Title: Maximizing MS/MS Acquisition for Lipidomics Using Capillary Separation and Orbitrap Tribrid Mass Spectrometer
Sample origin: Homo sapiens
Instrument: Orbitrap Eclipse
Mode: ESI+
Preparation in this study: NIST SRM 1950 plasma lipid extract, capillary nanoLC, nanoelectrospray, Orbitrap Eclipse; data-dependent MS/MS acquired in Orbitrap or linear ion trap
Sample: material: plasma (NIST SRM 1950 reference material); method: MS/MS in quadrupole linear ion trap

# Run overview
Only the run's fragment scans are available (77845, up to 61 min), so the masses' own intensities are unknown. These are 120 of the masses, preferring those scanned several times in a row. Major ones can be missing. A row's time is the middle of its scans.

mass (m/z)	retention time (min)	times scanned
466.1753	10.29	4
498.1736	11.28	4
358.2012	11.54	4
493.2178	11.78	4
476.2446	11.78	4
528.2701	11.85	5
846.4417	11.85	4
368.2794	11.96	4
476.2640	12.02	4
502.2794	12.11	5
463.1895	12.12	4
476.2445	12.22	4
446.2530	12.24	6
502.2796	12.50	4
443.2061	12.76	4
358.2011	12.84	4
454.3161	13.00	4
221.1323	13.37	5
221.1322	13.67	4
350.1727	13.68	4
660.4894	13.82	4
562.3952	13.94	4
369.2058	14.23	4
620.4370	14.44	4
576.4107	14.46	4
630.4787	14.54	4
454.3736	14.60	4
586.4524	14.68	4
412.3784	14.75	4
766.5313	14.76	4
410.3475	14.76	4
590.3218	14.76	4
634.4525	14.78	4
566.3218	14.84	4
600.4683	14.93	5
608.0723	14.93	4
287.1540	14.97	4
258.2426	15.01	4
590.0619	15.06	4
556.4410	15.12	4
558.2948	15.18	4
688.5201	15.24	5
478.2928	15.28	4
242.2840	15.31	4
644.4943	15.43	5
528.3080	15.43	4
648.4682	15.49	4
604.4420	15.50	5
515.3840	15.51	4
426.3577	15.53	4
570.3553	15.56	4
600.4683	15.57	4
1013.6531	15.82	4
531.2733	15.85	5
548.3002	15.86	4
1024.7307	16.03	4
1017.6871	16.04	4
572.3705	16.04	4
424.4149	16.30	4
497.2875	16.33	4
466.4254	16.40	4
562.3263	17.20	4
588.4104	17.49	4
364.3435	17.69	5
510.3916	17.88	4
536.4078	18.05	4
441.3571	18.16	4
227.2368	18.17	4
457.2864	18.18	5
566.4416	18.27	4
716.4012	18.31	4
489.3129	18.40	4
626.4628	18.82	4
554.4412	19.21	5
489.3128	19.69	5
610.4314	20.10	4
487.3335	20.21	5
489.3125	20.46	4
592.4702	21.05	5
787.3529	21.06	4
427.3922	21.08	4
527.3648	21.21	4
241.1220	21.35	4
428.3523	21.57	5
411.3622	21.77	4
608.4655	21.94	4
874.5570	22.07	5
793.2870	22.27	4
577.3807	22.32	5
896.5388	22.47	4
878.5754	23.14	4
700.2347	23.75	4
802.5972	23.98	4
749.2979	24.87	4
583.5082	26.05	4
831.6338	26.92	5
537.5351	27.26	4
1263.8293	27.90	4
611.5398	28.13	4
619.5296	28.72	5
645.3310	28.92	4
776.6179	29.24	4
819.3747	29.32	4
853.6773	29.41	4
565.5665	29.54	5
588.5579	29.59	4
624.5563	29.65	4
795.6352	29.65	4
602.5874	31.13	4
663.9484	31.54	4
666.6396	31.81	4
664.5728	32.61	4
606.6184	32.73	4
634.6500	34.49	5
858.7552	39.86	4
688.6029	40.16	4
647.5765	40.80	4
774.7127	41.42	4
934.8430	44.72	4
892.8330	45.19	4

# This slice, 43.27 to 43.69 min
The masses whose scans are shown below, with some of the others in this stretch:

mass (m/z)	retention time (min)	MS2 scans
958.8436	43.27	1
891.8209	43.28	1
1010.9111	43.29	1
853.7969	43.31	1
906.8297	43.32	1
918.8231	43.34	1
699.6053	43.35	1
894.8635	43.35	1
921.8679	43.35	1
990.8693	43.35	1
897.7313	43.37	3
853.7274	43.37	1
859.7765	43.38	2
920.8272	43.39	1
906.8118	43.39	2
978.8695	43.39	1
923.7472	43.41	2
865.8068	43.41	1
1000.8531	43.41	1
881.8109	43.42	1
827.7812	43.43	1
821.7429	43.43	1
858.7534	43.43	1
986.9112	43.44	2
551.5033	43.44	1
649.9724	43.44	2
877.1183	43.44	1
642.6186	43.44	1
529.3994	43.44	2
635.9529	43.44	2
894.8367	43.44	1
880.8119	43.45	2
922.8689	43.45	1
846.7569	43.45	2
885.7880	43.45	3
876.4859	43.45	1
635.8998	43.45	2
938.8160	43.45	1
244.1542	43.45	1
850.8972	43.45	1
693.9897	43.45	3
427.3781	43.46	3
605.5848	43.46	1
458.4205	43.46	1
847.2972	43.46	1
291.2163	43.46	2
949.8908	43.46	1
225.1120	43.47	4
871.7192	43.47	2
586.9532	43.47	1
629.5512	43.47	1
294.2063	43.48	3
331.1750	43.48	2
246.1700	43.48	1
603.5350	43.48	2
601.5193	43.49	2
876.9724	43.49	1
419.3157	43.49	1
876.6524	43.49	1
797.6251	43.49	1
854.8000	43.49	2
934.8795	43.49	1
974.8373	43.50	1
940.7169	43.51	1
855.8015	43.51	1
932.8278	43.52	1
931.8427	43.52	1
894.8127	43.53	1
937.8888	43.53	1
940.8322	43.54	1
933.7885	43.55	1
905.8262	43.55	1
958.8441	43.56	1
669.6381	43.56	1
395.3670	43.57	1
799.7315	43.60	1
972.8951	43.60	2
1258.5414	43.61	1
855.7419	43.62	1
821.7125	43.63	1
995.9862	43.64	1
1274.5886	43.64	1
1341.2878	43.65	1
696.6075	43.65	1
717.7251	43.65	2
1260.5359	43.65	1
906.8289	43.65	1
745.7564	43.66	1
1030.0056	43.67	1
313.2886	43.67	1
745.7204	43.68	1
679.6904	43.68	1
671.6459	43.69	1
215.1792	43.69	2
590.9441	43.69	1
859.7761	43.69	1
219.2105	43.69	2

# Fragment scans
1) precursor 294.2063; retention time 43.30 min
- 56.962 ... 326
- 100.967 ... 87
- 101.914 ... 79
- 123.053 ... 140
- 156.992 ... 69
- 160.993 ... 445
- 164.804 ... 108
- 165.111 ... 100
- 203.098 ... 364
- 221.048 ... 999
Ion formula probably C17H28NO3+. Much of the strong signal is not assigned to this ion.

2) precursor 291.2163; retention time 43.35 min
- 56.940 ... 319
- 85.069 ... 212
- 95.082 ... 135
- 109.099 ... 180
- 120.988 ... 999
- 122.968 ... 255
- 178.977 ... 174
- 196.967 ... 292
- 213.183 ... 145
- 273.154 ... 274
No annotation.

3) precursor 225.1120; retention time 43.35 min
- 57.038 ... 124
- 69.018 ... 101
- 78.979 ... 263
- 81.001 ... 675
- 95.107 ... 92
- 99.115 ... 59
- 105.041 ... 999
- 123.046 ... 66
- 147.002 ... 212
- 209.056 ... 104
Composition C12H17O4+; not identified further. A better scan would help confirm this.

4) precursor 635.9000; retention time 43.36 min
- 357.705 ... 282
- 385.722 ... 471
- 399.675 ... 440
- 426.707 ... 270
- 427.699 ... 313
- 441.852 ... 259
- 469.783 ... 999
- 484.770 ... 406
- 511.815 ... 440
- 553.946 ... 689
Reads as inorganic or metal-containing ion. Confidence 0.65.

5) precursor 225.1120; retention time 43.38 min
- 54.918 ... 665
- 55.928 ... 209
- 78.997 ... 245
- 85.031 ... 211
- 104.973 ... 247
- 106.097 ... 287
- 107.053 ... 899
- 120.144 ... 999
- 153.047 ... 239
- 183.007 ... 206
Composition C12H17O4+; not identified further. A better scan would help confirm this. Much of the strong signal is not assigned to this ion.

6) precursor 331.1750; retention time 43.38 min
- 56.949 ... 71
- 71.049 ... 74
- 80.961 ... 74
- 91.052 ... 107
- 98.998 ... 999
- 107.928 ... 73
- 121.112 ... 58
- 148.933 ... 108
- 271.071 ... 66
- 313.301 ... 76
No annotation.

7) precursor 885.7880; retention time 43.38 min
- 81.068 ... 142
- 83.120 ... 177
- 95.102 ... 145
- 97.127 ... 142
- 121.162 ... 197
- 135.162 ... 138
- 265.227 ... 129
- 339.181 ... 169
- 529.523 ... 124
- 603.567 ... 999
Ion formula probably C52H105N2O8+. A better scan would help confirm this.

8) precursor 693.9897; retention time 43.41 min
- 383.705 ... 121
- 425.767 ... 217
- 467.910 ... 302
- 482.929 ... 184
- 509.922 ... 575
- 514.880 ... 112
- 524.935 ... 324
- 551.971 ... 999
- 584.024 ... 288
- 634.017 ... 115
Reads as inorganic or metal-containing ion. Confidence 0.65.

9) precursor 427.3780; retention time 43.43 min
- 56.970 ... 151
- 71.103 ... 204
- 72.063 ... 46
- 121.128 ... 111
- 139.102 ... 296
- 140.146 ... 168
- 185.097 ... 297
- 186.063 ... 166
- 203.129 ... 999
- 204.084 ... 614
Composition C26H51O4+; not identified further. A better scan would help confirm this. Much of the strong signal is not assigned to this ion.

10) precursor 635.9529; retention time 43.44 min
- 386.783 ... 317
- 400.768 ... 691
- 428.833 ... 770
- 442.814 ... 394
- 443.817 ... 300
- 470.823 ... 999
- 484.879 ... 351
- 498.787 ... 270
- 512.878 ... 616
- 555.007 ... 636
Reads as inorganic or metal-containing ion. Confidence 0.65.

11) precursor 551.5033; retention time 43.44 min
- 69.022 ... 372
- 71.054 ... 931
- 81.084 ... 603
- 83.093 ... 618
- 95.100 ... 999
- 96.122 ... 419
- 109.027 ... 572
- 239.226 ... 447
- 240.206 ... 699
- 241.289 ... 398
Composition C35H67O4+; not identified further. A better scan would help confirm this. Much of the strong signal is not assigned to this ion.

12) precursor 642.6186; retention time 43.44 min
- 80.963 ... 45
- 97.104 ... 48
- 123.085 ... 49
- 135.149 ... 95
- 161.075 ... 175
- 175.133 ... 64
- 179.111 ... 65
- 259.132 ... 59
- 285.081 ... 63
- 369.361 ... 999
Ion formula probably C43H80NO2+.

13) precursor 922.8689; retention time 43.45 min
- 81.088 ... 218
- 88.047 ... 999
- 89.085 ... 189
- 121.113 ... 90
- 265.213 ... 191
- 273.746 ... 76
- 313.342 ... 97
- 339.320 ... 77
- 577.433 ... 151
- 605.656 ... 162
Ion formula probably C58H114NO6+. What was isolated is the M+2 isotope of that ion.

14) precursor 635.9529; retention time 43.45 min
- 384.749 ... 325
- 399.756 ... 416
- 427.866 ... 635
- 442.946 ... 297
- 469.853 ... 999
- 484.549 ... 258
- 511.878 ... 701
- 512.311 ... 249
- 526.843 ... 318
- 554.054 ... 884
Reads as inorganic or metal-containing ion. Confidence 0.65.

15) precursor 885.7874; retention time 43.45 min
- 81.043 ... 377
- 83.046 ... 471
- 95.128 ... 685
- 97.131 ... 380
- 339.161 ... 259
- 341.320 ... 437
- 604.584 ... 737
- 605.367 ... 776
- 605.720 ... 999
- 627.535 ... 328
Ion formula probably C52H105N2O8+. A better scan would help confirm this.

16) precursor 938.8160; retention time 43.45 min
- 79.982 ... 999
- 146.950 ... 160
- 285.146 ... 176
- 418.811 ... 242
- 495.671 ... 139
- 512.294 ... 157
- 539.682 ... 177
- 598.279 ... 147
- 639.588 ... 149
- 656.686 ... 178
Ion formula probably C60H108NO6+. Much of the strong signal is not assigned to this ion.

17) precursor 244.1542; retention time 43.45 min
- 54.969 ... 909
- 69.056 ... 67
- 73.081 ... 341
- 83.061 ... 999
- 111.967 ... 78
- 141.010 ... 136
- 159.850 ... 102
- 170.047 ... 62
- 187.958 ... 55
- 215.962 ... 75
Ion formula probably C12H22NO4+. Much of the strong signal is not assigned to this ion.

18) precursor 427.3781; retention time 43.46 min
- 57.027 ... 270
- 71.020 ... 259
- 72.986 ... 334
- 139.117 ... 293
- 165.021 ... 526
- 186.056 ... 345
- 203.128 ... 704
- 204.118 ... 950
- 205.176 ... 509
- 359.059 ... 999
Ion formula probably C26H51O4+. Much of the strong signal is not assigned to this ion.

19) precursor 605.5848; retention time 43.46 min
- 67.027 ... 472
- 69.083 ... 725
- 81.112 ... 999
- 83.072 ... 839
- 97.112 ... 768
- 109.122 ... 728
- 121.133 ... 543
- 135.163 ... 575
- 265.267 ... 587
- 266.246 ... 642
No annotation.

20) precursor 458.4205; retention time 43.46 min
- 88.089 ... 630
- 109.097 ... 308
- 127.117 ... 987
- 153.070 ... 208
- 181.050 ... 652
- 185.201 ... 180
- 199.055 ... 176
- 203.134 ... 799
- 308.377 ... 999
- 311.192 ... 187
Ion formula probably C27H56NO4+. Much of the strong signal is not assigned to this ion.

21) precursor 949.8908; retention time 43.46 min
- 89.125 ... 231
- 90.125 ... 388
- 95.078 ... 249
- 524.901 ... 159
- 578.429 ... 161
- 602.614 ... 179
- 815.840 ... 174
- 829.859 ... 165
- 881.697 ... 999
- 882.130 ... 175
Ion formula probably C59H117N2O6+. Another ion of the same compound would help confirm this. Much of the strong signal is not assigned to this ion.

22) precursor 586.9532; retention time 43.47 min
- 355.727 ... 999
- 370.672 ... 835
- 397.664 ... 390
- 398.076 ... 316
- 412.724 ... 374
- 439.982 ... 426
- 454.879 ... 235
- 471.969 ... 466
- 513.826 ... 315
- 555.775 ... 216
Reads as inorganic or metal-containing ion. Confidence 0.65.

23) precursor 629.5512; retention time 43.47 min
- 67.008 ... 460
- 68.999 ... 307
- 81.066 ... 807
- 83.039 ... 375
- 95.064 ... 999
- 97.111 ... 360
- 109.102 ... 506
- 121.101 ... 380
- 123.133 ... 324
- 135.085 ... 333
Ion formula probably C41H73O4+.

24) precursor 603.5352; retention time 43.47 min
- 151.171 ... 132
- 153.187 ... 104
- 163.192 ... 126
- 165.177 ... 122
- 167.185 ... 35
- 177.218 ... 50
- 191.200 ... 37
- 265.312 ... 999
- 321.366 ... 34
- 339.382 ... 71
Composition C39H71O4+; not identified further. A better scan would help confirm this.

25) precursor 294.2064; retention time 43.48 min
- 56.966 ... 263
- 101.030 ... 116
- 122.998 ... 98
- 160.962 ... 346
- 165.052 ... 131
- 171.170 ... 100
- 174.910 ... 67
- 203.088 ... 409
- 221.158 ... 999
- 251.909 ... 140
Ion formula probably C17H28NO3+. Much of the strong signal is not assigned to this ion.

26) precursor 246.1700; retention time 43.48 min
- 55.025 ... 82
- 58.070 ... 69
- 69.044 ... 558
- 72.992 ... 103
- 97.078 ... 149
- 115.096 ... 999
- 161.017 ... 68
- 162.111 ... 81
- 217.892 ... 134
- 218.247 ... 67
Ion formula probably C12H24NO4+.

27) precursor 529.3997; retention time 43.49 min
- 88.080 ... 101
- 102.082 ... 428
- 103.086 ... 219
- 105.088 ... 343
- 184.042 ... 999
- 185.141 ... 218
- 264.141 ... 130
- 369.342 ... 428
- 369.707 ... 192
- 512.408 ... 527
Unknown.

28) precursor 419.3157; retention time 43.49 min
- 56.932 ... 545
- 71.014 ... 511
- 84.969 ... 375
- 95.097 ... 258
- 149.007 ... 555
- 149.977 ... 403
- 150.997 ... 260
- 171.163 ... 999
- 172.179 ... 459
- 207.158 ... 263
Ion formula probably C26H43O4+. Much of the strong signal is not assigned to this ion.

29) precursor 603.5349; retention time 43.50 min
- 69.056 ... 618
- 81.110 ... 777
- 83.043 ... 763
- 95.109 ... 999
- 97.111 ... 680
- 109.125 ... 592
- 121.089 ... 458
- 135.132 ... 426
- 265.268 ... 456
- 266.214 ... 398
Ion formula probably C39H71O4+. Much of the strong signal is not assigned to this ion.

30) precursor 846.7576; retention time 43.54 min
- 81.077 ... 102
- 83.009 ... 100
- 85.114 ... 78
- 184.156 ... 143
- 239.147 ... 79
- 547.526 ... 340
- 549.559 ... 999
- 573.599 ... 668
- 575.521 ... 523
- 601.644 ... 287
Ion formula probably C53H100NO6+. A better scan would help confirm this.

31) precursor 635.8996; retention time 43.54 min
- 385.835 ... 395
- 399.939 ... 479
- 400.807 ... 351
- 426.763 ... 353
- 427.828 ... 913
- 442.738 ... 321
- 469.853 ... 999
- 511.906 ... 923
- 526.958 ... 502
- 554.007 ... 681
Reads as inorganic or metal-containing ion. Confidence 0.65.

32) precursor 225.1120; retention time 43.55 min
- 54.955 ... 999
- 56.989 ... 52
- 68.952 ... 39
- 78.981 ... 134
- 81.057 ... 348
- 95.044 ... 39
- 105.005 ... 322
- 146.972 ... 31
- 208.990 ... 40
Composition C12H17O4+; not identified further. A better scan would help confirm this.

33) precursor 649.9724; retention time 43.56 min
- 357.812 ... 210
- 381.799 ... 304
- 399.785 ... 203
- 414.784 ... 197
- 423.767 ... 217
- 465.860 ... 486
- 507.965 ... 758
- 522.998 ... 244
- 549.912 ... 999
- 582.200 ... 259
Reads as inorganic or metal-containing ion. Confidence 0.65.

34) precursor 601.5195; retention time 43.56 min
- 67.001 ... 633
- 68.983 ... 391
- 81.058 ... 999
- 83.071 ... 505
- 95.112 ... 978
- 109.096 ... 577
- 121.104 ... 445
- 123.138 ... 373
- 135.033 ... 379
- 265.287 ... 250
Ion formula probably C39H69O4+. A better scan would help confirm this. Much of the strong signal is not assigned to this ion.

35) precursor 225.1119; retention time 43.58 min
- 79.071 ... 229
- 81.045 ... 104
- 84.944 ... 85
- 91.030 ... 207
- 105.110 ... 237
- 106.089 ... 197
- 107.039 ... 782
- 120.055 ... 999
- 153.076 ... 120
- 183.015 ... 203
Composition C12H17O4+; not identified further. A better scan would help confirm this. Much of the strong signal is not assigned to this ion.

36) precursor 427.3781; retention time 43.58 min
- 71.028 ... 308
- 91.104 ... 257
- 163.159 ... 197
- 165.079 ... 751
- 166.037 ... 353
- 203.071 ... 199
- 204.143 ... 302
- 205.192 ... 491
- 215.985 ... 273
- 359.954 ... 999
Composition C26H51O4+; not identified further. A better scan would help confirm this. Much of the strong signal is not assigned to this ion.

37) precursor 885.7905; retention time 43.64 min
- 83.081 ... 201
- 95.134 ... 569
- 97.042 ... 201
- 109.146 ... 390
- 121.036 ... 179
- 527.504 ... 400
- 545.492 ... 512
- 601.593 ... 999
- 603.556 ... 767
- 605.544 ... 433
Ion formula probably C57H105O6+.

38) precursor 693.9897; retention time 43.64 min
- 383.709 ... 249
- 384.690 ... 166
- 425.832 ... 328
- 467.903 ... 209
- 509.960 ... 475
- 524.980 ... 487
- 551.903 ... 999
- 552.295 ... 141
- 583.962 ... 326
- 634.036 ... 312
Reads as inorganic or metal-containing ion. Confidence 0.65.

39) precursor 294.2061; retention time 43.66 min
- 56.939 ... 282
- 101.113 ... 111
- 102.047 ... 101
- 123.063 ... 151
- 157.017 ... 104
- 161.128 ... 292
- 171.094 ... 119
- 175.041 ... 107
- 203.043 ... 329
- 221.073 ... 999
Ion formula probably C17H28NO3+. A better scan would help confirm this. Much of the strong signal is not assigned to this ion.

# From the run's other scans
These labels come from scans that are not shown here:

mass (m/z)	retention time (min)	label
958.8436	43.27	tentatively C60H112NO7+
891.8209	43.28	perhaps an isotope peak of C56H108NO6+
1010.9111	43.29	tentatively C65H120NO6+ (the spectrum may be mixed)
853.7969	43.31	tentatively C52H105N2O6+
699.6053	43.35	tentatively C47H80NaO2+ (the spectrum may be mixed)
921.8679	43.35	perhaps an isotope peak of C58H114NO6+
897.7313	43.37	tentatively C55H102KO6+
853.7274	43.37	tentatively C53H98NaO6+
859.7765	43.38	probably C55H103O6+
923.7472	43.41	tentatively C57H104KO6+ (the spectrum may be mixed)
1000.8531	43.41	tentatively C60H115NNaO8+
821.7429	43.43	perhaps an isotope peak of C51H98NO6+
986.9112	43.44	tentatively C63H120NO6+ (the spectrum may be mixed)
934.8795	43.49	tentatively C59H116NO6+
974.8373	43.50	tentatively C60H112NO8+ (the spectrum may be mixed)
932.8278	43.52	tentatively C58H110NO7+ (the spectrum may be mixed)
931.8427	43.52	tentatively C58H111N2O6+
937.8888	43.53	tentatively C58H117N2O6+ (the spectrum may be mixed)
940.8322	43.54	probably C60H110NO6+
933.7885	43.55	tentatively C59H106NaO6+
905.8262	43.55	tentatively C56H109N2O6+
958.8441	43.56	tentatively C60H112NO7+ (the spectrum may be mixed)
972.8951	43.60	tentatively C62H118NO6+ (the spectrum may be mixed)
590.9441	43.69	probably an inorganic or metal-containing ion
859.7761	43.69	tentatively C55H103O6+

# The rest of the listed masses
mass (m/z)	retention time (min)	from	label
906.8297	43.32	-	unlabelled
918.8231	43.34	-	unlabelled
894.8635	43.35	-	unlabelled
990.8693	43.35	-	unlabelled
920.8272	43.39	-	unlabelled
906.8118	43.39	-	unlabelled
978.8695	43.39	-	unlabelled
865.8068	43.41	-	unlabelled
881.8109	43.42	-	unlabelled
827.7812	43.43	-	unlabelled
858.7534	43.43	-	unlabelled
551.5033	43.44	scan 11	probably C35H67O4+ (the spectrum may be mixed)
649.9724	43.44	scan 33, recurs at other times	probably an inorganic or metal-containing ion (perhaps background, or a peak's tail)
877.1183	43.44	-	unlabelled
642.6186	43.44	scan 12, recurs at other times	tentatively C43H80NO2+ (perhaps background, or a peak's tail)
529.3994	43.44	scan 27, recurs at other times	unlabelled (perhaps background, or a peak's tail)
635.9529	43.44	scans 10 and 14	probably an inorganic or metal-containing ion
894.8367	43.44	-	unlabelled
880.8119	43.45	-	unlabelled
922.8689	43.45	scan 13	perhaps an isotope peak of C58H114NO6+
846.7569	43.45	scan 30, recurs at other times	tentatively C53H100NO6+ (perhaps background, or a peak's tail)
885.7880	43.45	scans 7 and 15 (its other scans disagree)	tentatively C52H105N2O8+
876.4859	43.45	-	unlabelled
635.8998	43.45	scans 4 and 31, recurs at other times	probably an inorganic or metal-containing ion (perhaps background, or a peak's tail)
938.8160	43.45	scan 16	tentatively C60H108NO6+ (the spectrum may be mixed)
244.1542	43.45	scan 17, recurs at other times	tentatively C12H22NO4+ (the spectrum may be mixed) (perhaps background, or a peak's tail)
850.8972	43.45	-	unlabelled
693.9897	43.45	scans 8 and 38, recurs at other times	probably an inorganic or metal-containing ion (perhaps background, or a peak's tail)
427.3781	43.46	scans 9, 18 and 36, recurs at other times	probably C26H51O4+ (the spectrum may be mixed) (perhaps background, or a peak's tail)
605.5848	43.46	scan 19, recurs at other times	unlabelled (perhaps background, or a peak's tail)
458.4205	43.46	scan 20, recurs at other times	tentatively C27H56NO4+ (the spectrum may be mixed) (perhaps background, or a peak's tail)
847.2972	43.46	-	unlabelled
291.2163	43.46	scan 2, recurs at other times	unlabelled (perhaps background, or a peak's tail)
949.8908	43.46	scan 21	tentatively C59H117N2O6+ (the spectrum may be mixed)
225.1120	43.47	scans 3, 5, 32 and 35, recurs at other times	probably C12H17O4+ (perhaps background, or a peak's tail)
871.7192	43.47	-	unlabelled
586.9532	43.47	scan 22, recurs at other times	probably an inorganic or metal-containing ion (perhaps background, or a peak's tail)
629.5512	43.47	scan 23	tentatively C41H73O4+
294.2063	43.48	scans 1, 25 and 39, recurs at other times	tentatively C17H28NO3+ (the spectrum may be mixed) (perhaps background, or a peak's tail)
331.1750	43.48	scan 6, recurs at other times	unlabelled (perhaps background, or a peak's tail)
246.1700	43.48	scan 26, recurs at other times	tentatively C12H24NO4+ (perhaps background, or a peak's tail)
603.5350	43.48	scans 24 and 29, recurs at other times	probably C39H71O4+ (perhaps background, or a peak's tail)
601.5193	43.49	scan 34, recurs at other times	tentatively C39H69O4+ (the spectrum may be mixed) (perhaps background, or a peak's tail)
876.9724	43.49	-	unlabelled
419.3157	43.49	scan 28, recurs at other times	tentatively C26H43O4+ (the spectrum may be mixed) (perhaps background, or a peak's tail)
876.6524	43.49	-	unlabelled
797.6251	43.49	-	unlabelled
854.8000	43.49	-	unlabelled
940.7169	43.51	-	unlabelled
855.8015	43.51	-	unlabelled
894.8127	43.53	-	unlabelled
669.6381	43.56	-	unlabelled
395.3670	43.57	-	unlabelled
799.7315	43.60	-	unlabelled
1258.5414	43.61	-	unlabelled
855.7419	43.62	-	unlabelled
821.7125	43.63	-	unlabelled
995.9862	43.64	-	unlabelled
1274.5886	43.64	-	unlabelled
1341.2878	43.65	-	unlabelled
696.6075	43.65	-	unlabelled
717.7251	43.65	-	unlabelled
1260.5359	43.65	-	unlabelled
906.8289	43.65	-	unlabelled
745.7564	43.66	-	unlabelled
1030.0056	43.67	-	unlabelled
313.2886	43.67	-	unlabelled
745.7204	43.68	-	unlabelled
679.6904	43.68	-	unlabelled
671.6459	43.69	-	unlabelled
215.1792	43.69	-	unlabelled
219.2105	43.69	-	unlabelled